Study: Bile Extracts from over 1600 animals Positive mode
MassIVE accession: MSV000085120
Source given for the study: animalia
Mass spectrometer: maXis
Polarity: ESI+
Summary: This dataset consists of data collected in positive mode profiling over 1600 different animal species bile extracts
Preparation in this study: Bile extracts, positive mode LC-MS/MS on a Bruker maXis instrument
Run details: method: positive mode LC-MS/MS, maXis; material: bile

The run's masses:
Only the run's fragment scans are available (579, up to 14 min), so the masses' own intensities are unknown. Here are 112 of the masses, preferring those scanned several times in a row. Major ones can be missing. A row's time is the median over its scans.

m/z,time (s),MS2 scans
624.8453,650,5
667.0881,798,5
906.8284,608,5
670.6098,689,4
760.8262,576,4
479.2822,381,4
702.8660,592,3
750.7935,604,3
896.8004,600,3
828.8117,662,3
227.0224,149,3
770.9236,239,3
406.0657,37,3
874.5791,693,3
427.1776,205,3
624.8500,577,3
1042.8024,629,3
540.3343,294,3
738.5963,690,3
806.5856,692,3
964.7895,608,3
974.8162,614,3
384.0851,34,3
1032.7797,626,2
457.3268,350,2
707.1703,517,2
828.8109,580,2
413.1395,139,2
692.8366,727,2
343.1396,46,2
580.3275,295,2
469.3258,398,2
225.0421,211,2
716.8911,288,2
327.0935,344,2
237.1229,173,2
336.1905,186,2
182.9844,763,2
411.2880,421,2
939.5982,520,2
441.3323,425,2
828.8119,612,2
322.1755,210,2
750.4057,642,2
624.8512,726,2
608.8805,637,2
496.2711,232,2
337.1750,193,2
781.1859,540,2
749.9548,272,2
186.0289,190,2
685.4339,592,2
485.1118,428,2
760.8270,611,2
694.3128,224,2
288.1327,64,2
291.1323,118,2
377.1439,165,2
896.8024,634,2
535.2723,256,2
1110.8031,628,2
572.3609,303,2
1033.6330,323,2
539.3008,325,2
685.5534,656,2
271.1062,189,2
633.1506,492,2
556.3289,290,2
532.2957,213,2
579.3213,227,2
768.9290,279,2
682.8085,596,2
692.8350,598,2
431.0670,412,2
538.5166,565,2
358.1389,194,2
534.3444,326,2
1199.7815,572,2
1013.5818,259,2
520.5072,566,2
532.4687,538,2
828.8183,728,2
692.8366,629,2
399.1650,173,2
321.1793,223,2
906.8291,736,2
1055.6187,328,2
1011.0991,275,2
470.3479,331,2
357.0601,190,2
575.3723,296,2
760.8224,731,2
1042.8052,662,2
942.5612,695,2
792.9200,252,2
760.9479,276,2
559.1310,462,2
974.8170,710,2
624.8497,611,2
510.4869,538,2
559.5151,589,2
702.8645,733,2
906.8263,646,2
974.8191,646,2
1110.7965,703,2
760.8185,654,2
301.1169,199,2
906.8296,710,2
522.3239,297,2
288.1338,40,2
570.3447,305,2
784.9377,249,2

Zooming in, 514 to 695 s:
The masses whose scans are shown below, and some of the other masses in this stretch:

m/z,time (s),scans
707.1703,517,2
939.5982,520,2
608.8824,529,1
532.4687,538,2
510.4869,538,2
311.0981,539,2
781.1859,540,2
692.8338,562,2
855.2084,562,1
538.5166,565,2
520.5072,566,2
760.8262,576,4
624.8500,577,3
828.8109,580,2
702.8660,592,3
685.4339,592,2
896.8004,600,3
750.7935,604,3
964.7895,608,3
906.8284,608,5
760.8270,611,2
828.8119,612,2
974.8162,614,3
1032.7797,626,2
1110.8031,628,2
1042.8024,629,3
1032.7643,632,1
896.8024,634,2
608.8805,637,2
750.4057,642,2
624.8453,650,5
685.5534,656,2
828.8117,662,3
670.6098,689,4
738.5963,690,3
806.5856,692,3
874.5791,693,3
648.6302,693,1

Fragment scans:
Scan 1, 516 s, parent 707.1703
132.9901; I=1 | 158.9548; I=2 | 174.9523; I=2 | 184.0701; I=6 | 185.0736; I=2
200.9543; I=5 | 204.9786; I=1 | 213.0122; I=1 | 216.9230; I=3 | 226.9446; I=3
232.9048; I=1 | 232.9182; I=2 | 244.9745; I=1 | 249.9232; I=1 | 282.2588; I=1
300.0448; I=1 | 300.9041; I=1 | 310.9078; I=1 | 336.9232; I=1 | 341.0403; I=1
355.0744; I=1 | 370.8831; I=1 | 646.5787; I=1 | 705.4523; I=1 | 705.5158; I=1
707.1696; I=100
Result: Reads as siloxane background ion. A better scan would help confirm this. Estimated probability 0.93.

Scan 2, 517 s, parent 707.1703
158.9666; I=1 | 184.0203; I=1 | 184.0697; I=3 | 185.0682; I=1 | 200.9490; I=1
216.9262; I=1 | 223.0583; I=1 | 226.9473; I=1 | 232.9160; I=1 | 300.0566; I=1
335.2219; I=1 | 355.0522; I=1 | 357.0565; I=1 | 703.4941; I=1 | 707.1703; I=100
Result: Reads as siloxane background ion. A better scan would help confirm this. Estimated probability 0.93.

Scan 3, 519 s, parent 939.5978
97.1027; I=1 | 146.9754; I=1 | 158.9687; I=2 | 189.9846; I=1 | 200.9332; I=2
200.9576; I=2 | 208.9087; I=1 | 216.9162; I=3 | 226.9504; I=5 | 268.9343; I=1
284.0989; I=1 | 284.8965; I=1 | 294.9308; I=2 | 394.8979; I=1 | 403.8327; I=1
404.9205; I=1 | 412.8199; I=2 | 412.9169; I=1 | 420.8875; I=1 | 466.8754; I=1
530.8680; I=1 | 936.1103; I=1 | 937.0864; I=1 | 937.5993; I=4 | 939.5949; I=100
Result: Tentative composition C49H89NaO13P+. A better scan would help confirm this.

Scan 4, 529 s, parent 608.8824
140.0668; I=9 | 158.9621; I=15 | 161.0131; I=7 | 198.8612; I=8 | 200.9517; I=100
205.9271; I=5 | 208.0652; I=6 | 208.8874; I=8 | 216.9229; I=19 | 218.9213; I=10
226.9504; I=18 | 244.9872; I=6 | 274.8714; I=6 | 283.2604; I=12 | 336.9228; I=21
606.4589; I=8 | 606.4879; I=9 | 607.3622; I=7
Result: Reads as inorganic or metal-containing ion. A better scan would help confirm this. Estimated probability 0.78.

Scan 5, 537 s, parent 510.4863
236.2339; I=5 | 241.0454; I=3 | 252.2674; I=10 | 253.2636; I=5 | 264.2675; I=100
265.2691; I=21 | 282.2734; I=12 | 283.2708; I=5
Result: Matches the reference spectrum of Cer 18:1;O2/14:0: C32H63NO3, ion [M+H]+.
Assigned peaks:
252.2674 C17H34N+
264.2675 C18H34N+

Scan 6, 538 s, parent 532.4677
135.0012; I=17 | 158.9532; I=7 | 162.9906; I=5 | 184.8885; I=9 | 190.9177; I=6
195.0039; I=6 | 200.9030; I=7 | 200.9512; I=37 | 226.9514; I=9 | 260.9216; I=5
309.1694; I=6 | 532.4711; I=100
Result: Comes out with scan 5, and the two masses fit one molecule, C32H63NO3, as [M+H]+ there and [M+Na]+ here. The ion is then C32H63NNaO3+.

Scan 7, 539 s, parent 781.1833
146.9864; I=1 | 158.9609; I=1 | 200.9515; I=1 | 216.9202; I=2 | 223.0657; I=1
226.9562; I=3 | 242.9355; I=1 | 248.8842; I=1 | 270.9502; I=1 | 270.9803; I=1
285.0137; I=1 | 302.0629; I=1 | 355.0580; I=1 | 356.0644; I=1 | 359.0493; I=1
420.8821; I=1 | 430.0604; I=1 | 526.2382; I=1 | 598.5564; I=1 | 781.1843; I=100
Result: Reads as siloxane background ion. A better scan would help confirm this. Estimated probability 0.93.

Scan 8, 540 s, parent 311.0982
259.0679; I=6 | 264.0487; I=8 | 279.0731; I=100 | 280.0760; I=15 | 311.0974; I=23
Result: [M+H]+ of C15H13F3N2O2; best candidate, uncertain: COC(=O)c1cccnc1Nc1cccc(C(F)(F)F)c1C. Estimated probability 0.54.
Ranked candidates for C15H13F3N2O2 [M+H]+:
COC(=O)c1cccnc1Nc1cccc(C(F)(F)F)c1C (54%)
not listed (46%)
Assigned peaks:
279.0731 C14H10F3N2O+ (CH4O lost)
311.0974 precursor

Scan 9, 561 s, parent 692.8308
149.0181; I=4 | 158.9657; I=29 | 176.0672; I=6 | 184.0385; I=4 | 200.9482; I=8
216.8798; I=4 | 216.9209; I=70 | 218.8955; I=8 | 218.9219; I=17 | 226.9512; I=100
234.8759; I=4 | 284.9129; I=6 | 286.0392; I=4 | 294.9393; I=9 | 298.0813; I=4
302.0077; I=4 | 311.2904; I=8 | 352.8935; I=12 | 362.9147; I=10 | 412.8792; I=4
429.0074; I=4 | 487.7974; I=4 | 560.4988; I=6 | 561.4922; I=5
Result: Reads as inorganic or metal-containing ion. Estimated probability 0.80.

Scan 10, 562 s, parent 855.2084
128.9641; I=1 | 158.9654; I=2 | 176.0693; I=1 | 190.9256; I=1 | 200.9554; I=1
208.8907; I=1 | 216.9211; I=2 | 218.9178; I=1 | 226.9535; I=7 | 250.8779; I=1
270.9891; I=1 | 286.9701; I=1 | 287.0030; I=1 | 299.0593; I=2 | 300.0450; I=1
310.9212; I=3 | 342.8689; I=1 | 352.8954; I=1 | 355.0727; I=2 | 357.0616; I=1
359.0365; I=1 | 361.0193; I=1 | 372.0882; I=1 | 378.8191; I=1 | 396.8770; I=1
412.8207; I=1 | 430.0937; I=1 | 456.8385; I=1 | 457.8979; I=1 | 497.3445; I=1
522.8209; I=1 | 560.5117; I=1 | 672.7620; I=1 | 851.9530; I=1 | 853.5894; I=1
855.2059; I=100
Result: Tentative composition C42H40NaO18+. A better scan would help confirm this.

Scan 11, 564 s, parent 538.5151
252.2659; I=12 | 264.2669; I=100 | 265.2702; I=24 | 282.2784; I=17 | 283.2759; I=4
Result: Cer 18:1;O2/16:0, C34H67NO3, [M+H]+; ceramide by its class-specific fragments.
Assigned peaks:
252.2659 C17H34N+
264.2669 C18H34N+
282.2784 C18H36NO+

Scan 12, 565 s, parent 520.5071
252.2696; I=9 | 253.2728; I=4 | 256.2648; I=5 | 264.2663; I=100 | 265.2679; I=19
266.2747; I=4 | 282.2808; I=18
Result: Elutes with scan 11, and together they fit one molecule, C34H67NO3, as [M+H]+ there and [M+H-H2O]+ here. [M+H-H2O]+ of Cer 18:1;O2/16:0, C34H67NO3 (rule-based lipid annotation).
Assigned peaks:
252.2696 C17H34N+
256.2648 C16H34NO+
264.2663 C18H34N+
282.2808 C18H36NO+

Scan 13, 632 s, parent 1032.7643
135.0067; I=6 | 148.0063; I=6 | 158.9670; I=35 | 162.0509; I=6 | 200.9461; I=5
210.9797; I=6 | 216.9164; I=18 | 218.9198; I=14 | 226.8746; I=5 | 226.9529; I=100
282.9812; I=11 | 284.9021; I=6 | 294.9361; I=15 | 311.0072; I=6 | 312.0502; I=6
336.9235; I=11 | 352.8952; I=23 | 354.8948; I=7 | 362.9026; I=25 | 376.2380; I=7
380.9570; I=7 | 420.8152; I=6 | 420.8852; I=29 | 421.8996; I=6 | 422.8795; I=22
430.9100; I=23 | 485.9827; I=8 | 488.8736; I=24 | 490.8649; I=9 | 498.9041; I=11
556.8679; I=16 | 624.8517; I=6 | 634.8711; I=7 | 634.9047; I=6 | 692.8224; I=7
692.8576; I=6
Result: Probably not a sample metabolite as such: salt cluster ion, C14O14ClF21Na9+. Estimated probability 0.58.

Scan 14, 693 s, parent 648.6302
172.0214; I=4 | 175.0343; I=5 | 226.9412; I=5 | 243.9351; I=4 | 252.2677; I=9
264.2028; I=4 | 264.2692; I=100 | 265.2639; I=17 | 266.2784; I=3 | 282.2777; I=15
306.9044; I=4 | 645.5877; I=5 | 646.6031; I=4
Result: Lipid: Cer 18:1;O2/24:1 (C42H81NO3, [M+H]+). Double-bond positions are not determined.
Assigned peaks:
252.2677 C17H34N+
264.2692 C18H34N+
282.2777 C18H36NO+

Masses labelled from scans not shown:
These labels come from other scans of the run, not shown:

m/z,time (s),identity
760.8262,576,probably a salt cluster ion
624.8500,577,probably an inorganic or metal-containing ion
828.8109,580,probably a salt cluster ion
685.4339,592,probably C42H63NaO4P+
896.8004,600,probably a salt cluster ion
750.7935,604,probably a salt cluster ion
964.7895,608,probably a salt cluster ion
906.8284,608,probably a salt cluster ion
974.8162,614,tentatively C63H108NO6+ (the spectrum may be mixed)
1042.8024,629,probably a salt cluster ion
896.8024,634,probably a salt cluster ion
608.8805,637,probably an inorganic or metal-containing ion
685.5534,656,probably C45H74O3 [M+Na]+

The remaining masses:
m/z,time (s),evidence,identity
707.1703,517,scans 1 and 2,probably a siloxane background ion
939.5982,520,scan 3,tentatively C49H89NaO13P+
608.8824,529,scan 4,probably an inorganic or metal-containing ion
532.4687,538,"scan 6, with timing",probably [M+Na]+ of the molecule that gives 510.4869 (putatively Cer 18:1;O2/14:0)
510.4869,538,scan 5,"putatively Cer 18:1;O2/14:0, C32H63NO3 [M+H]+"
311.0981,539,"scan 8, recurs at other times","tentatively COC(=O)c1cccnc1Nc1cccc(C(F)(F)F)c1C, C15H13F3N2O2 [M+H]+ (perhaps background, or a peak's tail)"
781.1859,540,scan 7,probably a siloxane background ion
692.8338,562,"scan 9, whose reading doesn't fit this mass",no label
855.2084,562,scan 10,tentatively C42H40NaO18+
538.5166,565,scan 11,"Cer 18:1;O2/16:0, C34H67NO3 [M+H]+"
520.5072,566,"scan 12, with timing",probably [M+H-H2O]+ of the molecule that gives 538.5166 (Cer 18:1;O2/16:0)
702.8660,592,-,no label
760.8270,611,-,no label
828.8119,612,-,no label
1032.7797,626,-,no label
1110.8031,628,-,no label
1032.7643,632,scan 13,probably a salt cluster ion
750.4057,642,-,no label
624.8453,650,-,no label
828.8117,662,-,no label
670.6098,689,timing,probably [M+Na]+ of the molecule that gives 648.6302 (Cer 18:1;O2/24:1)
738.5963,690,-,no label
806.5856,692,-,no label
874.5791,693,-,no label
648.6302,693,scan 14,"Cer 18:1;O2/24:1, C42H81NO3 [M+H]+"

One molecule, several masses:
- At 538 s, 2 masses probably come from one molecule, putatively Cer 18:1;O2/14:0 (C32H63NO3): 510.4869 [M+H]+ and 532.4687 [M+Na]+.
- At 565 s, 2 masses probably come from one molecule, Cer 18:1;O2/16:0 (C34H67NO3): 538.5166 [M+H]+ and 520.5072 [M+H-H2O]+.
- At 693 s, 2 masses probably come from one molecule, Cer 18:1;O2/24:1 (C42H81NO3): 648.6302 [M+H]+ and 670.6098 [M+Na]+.